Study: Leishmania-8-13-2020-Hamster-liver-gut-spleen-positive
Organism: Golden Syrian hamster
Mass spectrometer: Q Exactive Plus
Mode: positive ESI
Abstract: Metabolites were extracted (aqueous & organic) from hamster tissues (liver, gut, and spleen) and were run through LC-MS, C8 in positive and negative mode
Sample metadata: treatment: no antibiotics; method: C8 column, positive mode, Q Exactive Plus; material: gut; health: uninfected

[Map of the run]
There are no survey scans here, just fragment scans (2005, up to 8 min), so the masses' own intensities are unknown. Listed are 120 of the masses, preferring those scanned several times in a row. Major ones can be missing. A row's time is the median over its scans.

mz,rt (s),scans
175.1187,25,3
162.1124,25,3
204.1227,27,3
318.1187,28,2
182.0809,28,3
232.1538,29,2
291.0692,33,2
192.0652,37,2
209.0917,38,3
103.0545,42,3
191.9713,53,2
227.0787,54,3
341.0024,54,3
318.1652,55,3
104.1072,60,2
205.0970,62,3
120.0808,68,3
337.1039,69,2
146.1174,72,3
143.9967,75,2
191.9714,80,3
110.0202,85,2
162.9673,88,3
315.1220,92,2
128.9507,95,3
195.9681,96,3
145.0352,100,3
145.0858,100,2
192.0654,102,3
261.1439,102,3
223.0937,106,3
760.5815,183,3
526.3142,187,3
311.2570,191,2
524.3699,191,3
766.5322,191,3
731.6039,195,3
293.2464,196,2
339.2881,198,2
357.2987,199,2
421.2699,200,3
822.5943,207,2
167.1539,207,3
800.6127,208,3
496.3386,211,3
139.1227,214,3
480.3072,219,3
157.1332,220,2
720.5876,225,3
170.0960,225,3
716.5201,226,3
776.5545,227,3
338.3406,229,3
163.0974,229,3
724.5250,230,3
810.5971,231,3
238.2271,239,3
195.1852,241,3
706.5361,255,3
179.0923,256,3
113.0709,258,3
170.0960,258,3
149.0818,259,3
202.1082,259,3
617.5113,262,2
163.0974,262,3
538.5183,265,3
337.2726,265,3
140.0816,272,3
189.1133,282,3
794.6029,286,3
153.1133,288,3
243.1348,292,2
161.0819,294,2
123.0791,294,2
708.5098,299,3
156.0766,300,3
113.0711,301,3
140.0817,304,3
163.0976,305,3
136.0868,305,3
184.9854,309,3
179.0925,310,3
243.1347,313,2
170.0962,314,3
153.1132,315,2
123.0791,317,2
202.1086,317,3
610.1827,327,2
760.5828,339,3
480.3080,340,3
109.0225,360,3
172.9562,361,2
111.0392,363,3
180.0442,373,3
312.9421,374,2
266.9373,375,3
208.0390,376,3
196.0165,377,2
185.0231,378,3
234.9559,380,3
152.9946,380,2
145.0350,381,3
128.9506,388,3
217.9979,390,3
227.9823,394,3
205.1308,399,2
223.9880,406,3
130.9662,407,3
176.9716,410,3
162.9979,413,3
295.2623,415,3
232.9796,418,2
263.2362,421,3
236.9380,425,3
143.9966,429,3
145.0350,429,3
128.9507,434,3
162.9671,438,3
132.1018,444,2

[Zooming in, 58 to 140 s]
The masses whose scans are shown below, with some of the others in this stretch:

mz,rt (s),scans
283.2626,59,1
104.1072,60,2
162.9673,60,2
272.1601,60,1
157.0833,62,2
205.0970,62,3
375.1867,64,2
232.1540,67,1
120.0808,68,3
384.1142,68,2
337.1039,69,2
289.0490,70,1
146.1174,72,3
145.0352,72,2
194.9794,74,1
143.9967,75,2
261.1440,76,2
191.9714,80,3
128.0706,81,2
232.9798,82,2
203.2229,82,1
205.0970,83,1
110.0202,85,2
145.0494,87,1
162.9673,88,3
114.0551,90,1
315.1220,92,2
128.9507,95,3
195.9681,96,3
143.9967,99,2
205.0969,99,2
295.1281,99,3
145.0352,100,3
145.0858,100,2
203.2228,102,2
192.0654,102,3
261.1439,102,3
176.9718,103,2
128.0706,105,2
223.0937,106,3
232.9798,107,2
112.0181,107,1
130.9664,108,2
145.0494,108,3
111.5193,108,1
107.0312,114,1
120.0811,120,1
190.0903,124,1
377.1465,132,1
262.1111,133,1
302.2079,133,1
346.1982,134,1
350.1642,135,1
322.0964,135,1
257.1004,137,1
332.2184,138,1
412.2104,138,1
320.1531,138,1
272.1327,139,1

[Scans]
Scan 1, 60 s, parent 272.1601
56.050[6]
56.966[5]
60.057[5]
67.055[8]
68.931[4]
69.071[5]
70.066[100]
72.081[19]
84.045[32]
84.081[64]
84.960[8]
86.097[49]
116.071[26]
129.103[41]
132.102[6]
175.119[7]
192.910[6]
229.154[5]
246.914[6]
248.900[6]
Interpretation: Likely formula C12H21N3O4 ([M+H]+, ion C12H22N3O4+).
Peaks: 229.154 C11H21N2O3+ (HNCO lost); 132.102 C6H14NO2+ (C6H8N2O2 lost); 129.103 C6H13N2O+ (C6H9NO3 lost); 116.071 C5H10NO2+ (C7H12N2O2 lost); 86.097 C5H12N+ (C7H10N2O4 lost); 84.081 C5H10N+ (C7H12N2O4 lost); 84.045 C4H6NO+ (C8H16N2O3 lost); 72.081 C4H10N+; 70.066 C4H8N+; 69.071 C5H9+; 67.055 C5H7+; 56.050 C3H6N+

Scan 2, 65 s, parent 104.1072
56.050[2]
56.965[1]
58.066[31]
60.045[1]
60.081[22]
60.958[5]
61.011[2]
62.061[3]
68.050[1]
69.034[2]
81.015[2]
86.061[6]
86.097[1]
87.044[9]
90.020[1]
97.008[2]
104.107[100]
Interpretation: The ion is C5H14NO+. Likely class: Organonitrogen compounds.
Peaks: 104.107 precursor; 62.061 C2H8NO+ (C3H6 lost); 60.081 C3H10N+ (C2H4O lost); 58.066 C3H8N+ (C2H6O lost); 56.050 C3H6N+

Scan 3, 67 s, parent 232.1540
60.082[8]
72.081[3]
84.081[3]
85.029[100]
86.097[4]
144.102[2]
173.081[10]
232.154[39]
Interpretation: Lipid CAR 4:0 (C11H22NO4, [M]+), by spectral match. Compound class: acylcarnitine.
Peaks: 232.154 precursor; 173.081 C8H13O4+ (C3H9N lost); 144.102 C7H14NO2+ (C4H8O2 lost); 85.029 C4H5O2+ (C7H17NO2 lost); 60.082 C3H10N+ (C8H12O4 lost)

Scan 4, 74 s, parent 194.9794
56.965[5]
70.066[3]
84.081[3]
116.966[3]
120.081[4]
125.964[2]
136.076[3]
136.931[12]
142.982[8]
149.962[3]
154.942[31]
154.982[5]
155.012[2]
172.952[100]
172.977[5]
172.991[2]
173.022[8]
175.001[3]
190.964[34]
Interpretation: Likely inorganic or metal-containing ion.

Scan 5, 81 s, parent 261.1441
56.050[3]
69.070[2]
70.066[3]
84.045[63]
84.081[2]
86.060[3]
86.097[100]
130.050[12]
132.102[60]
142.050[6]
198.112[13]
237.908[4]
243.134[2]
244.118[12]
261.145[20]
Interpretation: Level 2: gamma-Glutamylleucine | C11H20N2O5 | [M+H]+ | C(CC(N)C(=O)O)C(=O)NC(CC(C)C)C(=O)O Stereochemistry is not determined. Compound class: Carboxylic acids and derivatives.
Peaks: 261.145 precursor; 244.118 C11H18NO5+ (NH3 lost); 243.134 C11H19N2O4+ (H2O lost); 198.112 C10H16NO3+ (CH5NO2 lost); 142.050 C6H8NO3+ (C5H13NO2 lost); 132.102 C6H14NO2+ (C5H7NO3 lost); 130.050 C5H8NO3+ (C6H13NO2 lost); 86.097 C5H12N+ (C6H9NO5 lost); 86.060 C4H8NO+ (C7H13NO4 lost); 84.045 C4H6NO+ (C7H15NO4 lost); 56.050 C3H6N+

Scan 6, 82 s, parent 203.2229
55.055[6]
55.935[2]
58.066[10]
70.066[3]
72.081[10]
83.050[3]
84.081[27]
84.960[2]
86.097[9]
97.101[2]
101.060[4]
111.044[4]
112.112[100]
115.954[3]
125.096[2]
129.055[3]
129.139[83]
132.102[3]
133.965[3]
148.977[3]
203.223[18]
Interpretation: [M+H]+ of Spermine (C10H26N4); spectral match. C(N)CCNCCCCNCCCN. (Organonitrogen compounds).
Peaks: 203.223 precursor; 129.139 C7H17N2+ (C3H10N2 lost); 84.081 C5H10N+; 72.081 C4H10N+ (C6H17N3 lost); 70.066 C4H8N+; 58.066 C3H8N+ (C7H19N3 lost)

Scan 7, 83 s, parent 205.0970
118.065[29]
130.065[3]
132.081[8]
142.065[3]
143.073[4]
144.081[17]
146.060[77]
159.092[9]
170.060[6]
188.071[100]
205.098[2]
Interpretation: C11H12N2O2, seen as [M+H]+. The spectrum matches Tryptophan, c12ccccc1[nH]cc2CC(N)C(=O)O (MSI level 2). Could also be O=C(O)CNCc1c[nH]c2ccccc12. Compound class: Organoheterocyclic compounds > Indoles and derivatives.
Peaks: 205.098 precursor; 188.071 C11H10NO2+ (NH3 lost); 170.060 C11H8NO+ (H2O + NH3 lost); 159.092 C10H11N2+ (CH2O2 lost); 146.060 C9H8NO+ (C2H5NO lost); 144.081 C10H10N+ (CH3NO2 lost); 142.065 C10H8N+ (CH5NO2 lost); 132.081 C9H10N+ (C2H3NO2 lost); 130.065 C9H8N+ (C2H5NO2 lost); 118.065 C8H8N+ (C3H5NO2 lost)

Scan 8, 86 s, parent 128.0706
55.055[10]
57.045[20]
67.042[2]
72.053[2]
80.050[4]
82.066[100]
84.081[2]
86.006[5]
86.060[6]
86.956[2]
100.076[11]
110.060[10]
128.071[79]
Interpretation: The ion is C6H10NO2+.
Peaks: 128.071 precursor; 110.060 C6H8NO+ (H2O lost); 100.076 C5H10NO+ (CO lost); 86.060 C4H8NO+ (C2H2O lost); 82.066 C5H8N+ (CH2O2 lost); 55.055 C4H7+ (C2H3NO2 lost)

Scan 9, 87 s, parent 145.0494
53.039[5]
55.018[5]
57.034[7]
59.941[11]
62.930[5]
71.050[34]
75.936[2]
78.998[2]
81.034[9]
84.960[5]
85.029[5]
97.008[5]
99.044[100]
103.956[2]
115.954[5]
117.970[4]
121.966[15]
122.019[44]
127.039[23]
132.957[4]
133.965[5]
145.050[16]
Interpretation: The ion is C6H9O4+.
Peaks: 145.050 precursor; 127.039 C6H7O3+ (H2O lost); 99.044 C5H7O2+ (CH2O2 lost); 85.029 C4H5O2+ (C2H4O2 lost); 81.034 C5H5O+ (CH2O2 + H2O lost); 71.050 C4H7O+ (C2H2O3 lost); 57.034 C3H5O+ (C3H4O3 lost); 55.018 C3H3O+ (C3H6O3 lost); 53.039 C4H5+ (C2H4O4 lost)

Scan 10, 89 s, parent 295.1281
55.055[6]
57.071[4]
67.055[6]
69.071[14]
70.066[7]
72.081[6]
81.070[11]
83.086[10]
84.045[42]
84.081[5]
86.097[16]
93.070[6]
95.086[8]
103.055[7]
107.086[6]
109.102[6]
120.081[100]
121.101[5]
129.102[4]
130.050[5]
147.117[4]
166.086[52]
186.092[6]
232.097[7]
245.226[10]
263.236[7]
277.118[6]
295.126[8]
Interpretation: Tentative: Glutamylphenylalanine (C14H18N2O5, [M+H]+), NC(CCC(=O)NC(Cc1ccccc1)C(=O)O)C(=O)O, or a close isomer. Class: Carboxylic acids and derivatives.
Peaks: 295.126 precursor; 277.118 C14H17N2O4+ (H2O lost); 232.097 C13H14NO3+ (CH5NO2 lost); 186.092 C12H12NO+ (C2H7NO4 lost); 166.086 C9H12NO2+ (C5H7NO3 lost); 130.050 C5H8NO3+ (C9H11NO2 lost); 120.081 C8H10N+ (C6H9NO5 lost); 103.055 C8H7+ (C6H12N2O5 lost); 93.070 C7H9+; 84.045 C4H6NO+

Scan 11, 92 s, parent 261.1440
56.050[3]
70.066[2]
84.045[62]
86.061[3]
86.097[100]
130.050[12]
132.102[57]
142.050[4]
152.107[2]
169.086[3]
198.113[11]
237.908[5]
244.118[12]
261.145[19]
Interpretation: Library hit: gamma-Glutamylleucine; C11H20N2O5; [M+H]+; CC(C)CC(NC(=O)CCC(N)C(=O)O)C(=O)O. Regioisomers cannot be ruled out by MS2. (Organic acids and derivatives > Carboxylic acids and derivatives).
Peaks: 261.145 precursor; 244.118 C11H18NO5+ (NH3 lost); 198.113 C10H16NO3+ (CH5NO2 lost); 169.086 C9H13O3+ (C2H8N2O2 lost); 152.107 C9H14NO+ (C2H7NO4 lost); 142.050 C6H8NO3+ (C5H13NO2 lost); 132.102 C6H14NO2+ (C5H7NO3 lost); 130.050 C5H8NO3+ (C6H13NO2 lost); 86.097 C5H12N+ (C6H9NO5 lost); 86.061 C4H8NO+ (C7H13NO4 lost); 84.045 C4H6NO+ (C7H15NO4 lost); 56.050 C3H6N+

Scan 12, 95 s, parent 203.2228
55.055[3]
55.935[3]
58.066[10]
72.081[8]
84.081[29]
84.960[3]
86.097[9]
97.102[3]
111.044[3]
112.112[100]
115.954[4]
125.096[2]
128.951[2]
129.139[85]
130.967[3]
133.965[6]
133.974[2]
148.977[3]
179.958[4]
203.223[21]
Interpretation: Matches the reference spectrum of Spermine. Formula C10H26N4, ion [M+H]+, structure NCCCNCCCCNCCCN. Belongs to Organonitrogen compounds.
Peaks: 203.223 precursor; 129.139 C7H17N2+ (C3H10N2 lost); 84.081 C5H10N+; 72.081 C4H10N+ (C6H17N3 lost); 58.066 C3H8N+ (C7H19N3 lost)

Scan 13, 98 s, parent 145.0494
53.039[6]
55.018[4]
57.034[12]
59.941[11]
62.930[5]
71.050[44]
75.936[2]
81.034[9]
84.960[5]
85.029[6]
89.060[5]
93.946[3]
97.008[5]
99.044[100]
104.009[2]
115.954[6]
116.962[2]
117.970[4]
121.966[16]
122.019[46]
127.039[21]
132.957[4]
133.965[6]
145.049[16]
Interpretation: The ion is C6H9O4+.
Peaks: 145.049 precursor; 127.039 C6H7O3+ (H2O lost); 99.044 C5H7O2+ (CH2O2 lost); 89.060 C4H9O2+ (C2O2 lost); 85.029 C4H5O2+ (C2H4O2 lost); 81.034 C5H5O+ (CH2O2 + H2O lost); 71.050 C4H7O+ (C2H2O3 lost); 57.034 C3H5O+ (C3H4O3 lost); 55.018 C3H3O+ (C3H6O3 lost); 53.039 C4H5+ (C2H4O4 lost)

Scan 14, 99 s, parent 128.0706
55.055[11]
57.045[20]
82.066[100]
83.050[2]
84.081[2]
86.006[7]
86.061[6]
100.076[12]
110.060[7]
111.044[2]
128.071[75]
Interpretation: The ion is C6H10NO2+.
Peaks: 128.071 precursor; 110.060 C6H8NO+ (H2O lost); 100.076 C5H10NO+ (CO lost); 86.061 C4H8NO+ (C2H2O lost); 82.066 C5H8N+ (CH2O2 lost); 55.055 C4H7+ (C2H3NO2 lost)

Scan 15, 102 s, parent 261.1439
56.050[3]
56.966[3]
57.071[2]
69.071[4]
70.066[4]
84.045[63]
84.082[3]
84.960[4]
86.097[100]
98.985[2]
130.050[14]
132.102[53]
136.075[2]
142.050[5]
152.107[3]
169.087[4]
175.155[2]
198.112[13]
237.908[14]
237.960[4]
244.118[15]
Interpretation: [M+H]+, C11H20N2O5, CC(C)CC(NC(=O)CCC(N)C(=O)O)C(=O)O, gamma-Glutamylleucine [level 2] A positional isomer or stereoisomer could give the same spectrum. (Organic acids and derivatives / Carboxylic acids and derivatives).
Peaks: 244.118 C11H18NO5+ (NH3 lost); 198.112 C10H16NO3+ (CH5NO2 lost); 169.087 C9H13O3+ (C2H8N2O2 lost); 152.107 C9H14NO+ (C2H7NO4 lost); 142.050 C6H8NO3+ (C5H13NO2 lost); 132.102 C6H14NO2+ (C5H7NO3 lost); 130.050 C5H8NO3+ (C6H13NO2 lost); 86.097 C5H12N+ (C6H9NO5 lost); 84.045 C4H6NO+ (C7H15NO4 lost); 56.050 C3H6N+

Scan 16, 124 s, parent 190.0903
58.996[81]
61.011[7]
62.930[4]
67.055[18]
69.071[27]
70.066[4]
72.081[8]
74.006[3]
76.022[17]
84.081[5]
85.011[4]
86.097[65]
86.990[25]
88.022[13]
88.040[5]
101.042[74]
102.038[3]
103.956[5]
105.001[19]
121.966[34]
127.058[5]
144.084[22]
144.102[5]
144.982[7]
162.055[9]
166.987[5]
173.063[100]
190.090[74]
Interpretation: Likely formula C8H15NO2S ([M+H]+, ion C8H16NO2S+). Likely class: Carboxylic acids and derivatives.
Structure candidates for C8H15NO2S [M+H]+, most likely first: 2-(2-methylpropyl)-1,3-thiazolidine-4-carboxylic acid, CC(C)CC1NC(C(=O)O)CS1 (0.35); 2-butyl-1,3-thiazolidine-4-carboxylic acid, CCCCC1NC(C(=O)O)CS1 (0.17); 2-butan-2-yl-1,3-thiazolidine-4-carboxylic acid, CCC(C)C1NC(C(=O)O)CS1 (0.03); something else (0.45)
Peaks: 190.090 precursor; 173.063 C8H13O2S+ (NH3 lost); 144.102 C7H14NO2+ (CH2S lost); 144.084 C7H14NS+ (CH2O2 lost); 127.058 C7H11S+ (CH5NO2 lost); 105.001 C3H5O2S+ (C5H11N lost); 101.042 C5H9S+ (C3H7NO2 lost); 88.040 C3H6NO2+ (C5H10S lost); 88.022 C3H6NS+ (C5H10O2 lost); 86.990 C3H3OS+ (C5H13NO lost); 86.097 C5H12N+ (C3H4O2S lost); 85.011 C4H5S+ (C4H11NO2 lost); 84.081 C5H10N+ (C3H6O2S lost); 76.022 C2H6NS+ (C6H10O2 lost); 72.081 C4H10N+ (C4H6O2S lost); 70.066 C4H8N+ (C4H8O2S lost); 69.071 C5H9+ (C3H7NO2S lost); 67.055 C5H7+ (C3H9NO2S lost); 61.011 C2H5S+ (C6H11NO2 lost); 58.996 C2H3S+ (C6H13NO2 lost)

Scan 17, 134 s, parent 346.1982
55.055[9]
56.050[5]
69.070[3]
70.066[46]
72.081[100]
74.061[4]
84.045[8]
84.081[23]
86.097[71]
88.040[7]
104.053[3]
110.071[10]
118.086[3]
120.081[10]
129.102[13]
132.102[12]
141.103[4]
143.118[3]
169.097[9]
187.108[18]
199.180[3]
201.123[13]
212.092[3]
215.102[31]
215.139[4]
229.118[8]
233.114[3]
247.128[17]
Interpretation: Likely formula C15H27N3O6 ([M+H]+, ion C15H28N3O6+). Likely class: Polypeptides.
Structure candidates for C15H27N3O6 [M+H]+, most likely first: Val-Asp-Ile, CCC(C)C(NC(=O)C(CC(=O)O)NC(=O)C(N)C(C)C)C(=O)O (0.09); Val-Asp-Leu, CC(C)CC(NC(=O)C(CC(=O)O)NC(=O)C(N)C(C)C)C(=O)O (0.07); something else (0.84)
Peaks: 247.128 C10H19N2O5+ (C5H9NO lost); 229.118 C10H17N2O4+ (C5H11NO2 lost); 215.102 C9H15N2O4+ (C6H13NO2 lost); 201.123 C9H17N2O3+ (C6H11NO3 lost); 187.108 C8H15N2O3+ (C7H13NO3 lost); 169.097 C8H13N2O2+ (C7H15NO4 lost); 141.103 C7H13N2O+; 132.102 C6H14NO2+; 129.102 C6H13N2O+; 120.081 C8H10N+; 110.071 C5H8N3+; 88.040 C3H6NO2+; 86.097 C5H12N+; 84.081 C5H10N+; 84.045 C4H6NO+; 72.081 C4H10N+; 70.066 C4H8N+; 56.050 C3H6N+; 55.055 C4H7+

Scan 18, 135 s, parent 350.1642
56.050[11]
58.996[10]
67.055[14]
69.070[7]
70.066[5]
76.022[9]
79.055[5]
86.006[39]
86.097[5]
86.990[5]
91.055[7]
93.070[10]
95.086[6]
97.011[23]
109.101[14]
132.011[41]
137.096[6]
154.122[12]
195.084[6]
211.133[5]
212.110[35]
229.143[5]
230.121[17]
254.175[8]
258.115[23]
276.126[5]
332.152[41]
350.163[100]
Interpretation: Likely formula C15H27NO6S ([M+H]+, ion C15H28NO6S+).
Structure candidates for C15H27NO6S [M+H]+, most likely first: O=C(CCCCCCCC1NC(C(=O)O)CS1)OCC(O)CO (in silico) (0.21); something else (0.79)
Peaks: 350.163 precursor; 332.152 C15H26NO5S+ (H2O lost); 258.115 C12H20NO3S+ (C3H8O3 lost); 254.175 C14H24NO3+ (CH4O3S lost); 230.121 C11H20NO2S+ (C4H8O4 lost); 212.110 C11H18NOS+ (C4H10O5 lost); 211.133 C12H19O3+ (C3H9NO3S lost); 154.122 C9H16NO+ (C6H12O5S lost); 137.096 C9H13O+; 132.011 C4H6NO2S+; 109.101 C8H13+; 97.011 C5H5S+; 95.086 C7H11+; 93.070 C7H9+; 91.055 C7H7+; 86.990 C3H3OS+; 86.097 C5H12N+; 86.006 C3H4NS+; 79.055 C6H7+; 76.022 C2H6NS+; 70.066 C4H8N+; 69.070 C5H9+; 67.055 C5H7+; 58.996 C2H3S+; 56.050 C3H6N+

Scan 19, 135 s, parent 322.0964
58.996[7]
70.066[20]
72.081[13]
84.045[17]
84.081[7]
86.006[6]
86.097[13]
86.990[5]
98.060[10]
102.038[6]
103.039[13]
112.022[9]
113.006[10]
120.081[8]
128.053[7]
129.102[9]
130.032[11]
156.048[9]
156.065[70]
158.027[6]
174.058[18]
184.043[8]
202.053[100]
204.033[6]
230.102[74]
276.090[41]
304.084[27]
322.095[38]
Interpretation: Low-mass fragments fit 120.081 C8H10N+, 103.039 C4H7O3+, 98.060 C5H8NO+, 86.097 C5H12N+, 84.081 C5H10N+, 84.045 C4H6NO+, 72.081 C4H10N+, 70.066 C4H8N+. No confident formula. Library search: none.

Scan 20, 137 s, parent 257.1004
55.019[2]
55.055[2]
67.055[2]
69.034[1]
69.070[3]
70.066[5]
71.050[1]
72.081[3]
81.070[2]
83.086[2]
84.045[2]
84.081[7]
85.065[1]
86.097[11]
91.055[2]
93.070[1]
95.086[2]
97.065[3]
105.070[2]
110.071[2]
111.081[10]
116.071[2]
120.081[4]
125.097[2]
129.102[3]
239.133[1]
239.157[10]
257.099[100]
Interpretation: Low-mass fragments fit 125.097 C8H13O+, 120.081 C8H10N+, 116.071 C5H10NO2+, 110.071 C5H8N3+, 105.070 C8H9+, 97.065 C6H9O+, 95.086 C7H11+, 93.070 C7H9+, 91.055 C7H7+, 86.097 C5H12N+, 85.065 C5H9O+, 84.081 C5H10N+, 84.045 C4H6NO+, 83.086 C6H11+, 81.070 C6H9+, 72.081 C4H10N+, 71.050 C4H7O+, 70.066 C4H8N+, 69.070 C5H9+, 69.034 C4H5O+, 67.055 C5H7+, 55.055 C4H7+, 55.019 C3H3O+. No confident formula. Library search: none.

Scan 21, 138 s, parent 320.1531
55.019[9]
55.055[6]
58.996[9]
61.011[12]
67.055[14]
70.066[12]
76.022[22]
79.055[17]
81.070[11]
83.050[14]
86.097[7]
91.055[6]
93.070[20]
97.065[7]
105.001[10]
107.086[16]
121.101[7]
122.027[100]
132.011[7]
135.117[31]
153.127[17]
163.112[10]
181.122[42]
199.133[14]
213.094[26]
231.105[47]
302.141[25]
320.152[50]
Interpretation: Likely formula C14H25NO5S ([M+H]+, ion C14H26NO5S+). Likely class: Carboxylic acids and derivatives.
Structure candidates for C14H25NO5S [M+H]+, most likely first: NC(CSC(CC=O)CCCCCCCC(=O)O)C(=O)O (in silico) (0.08); NC(CSCCC(=O)CCCCCCCC(=O)O)C(=O)O (in silico) (0.05); something else (0.87)
Peaks: 320.152 precursor; 302.141 C14H24NO4S+ (H2O lost); 231.105 C11H19O3S+ (C3H7NO2 lost); 213.094 C11H17O2S+ (C3H9NO3 lost); 199.133 C11H19O3+ (C3H7NO2S lost); 181.122 C11H17O2+ (C3H9NO3S lost); 163.112 C11H15O+; 153.127 C10H17O+ (C4H9NO4S lost); 135.117 C10H15+ (C4H11NO5S lost); 132.011 C4H6NO2S+ (C10H20O3 lost); 122.027 C3H8NO2S+ (C11H18O3 lost); 121.101 C9H13+ (C5H13NO5S lost); 107.086 C8H11+; 105.001 C3H5O2S+; 97.065 C6H9O+; 93.070 C7H9+; 91.055 C7H7+; 86.097 C5H12N+; 83.050 C5H7O+; 81.070 C6H9+; 79.055 C6H7+; 76.022 C2H6NS+; 70.066 C4H8N+; 67.055 C5H7+; 61.011 C2H5S+; 58.996 C2H3S+; 55.055 C4H7+; 55.019 C3H3O+

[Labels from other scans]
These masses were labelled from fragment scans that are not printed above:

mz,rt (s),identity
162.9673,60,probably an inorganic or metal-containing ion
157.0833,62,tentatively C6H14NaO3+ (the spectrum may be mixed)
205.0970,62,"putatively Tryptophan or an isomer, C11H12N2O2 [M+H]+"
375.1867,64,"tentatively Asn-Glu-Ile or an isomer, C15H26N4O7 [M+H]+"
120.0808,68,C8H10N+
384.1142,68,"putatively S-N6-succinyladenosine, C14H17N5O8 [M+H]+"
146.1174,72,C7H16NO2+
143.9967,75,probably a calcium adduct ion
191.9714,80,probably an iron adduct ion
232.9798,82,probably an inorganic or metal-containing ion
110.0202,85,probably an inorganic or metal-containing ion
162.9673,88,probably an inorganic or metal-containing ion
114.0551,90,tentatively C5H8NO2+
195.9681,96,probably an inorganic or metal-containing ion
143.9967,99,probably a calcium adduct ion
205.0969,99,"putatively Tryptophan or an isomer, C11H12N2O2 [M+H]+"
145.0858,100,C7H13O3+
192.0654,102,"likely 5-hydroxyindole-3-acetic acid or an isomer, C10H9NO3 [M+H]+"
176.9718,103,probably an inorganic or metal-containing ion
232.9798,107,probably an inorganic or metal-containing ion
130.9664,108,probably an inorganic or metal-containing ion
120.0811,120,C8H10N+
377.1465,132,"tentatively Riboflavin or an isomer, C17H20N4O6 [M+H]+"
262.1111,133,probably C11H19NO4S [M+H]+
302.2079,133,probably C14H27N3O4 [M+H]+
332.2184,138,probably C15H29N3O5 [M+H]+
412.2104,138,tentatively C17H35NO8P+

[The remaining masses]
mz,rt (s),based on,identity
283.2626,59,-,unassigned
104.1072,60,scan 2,C5H14NO+
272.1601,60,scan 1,probably C12H21N3O4 [M+H]+
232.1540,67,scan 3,"putatively CAR 4:0, C11H22NO4 [M]+"
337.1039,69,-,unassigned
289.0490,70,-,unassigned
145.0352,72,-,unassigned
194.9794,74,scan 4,probably an inorganic or metal-containing ion
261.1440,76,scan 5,"putatively gamma-Glutamylleucine or an isomer, C11H20N2O5 [M+H]+"
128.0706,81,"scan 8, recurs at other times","C6H10NO2+ (perhaps background, or a peak's tail)"
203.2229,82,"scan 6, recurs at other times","putatively Spermine, C10H26N4 [M+H]+ (perhaps background, or a peak's tail)"
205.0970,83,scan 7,"putatively Tryptophan or an isomer, C11H12N2O2 [M+H]+"
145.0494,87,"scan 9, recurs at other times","C6H9O4+ (perhaps background, or a peak's tail)"
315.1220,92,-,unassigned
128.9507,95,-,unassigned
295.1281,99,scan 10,"tentatively Glutamylphenylalanine or an isomer, C14H18N2O5 [M+H]+"
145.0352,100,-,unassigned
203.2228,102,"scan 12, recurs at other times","putatively Spermine, C10H26N4 [M+H]+ (perhaps background, or a peak's tail)"
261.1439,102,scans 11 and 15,"putatively gamma-Glutamylleucine or an isomer, C11H20N2O5 [M+H]+"
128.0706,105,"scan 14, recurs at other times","C6H10NO2+ (perhaps background, or a peak's tail)"
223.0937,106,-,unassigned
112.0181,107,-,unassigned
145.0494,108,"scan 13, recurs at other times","C6H9O4+ (perhaps background, or a peak's tail)"
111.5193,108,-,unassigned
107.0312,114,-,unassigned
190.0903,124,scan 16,probably C8H15NO2S [M+H]+
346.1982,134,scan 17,probably C15H27N3O6 [M+H]+
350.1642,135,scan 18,probably C15H27NO6S [M+H]+
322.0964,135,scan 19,unassigned
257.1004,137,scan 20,unassigned
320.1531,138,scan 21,probably C14H25NO5S [M+H]+
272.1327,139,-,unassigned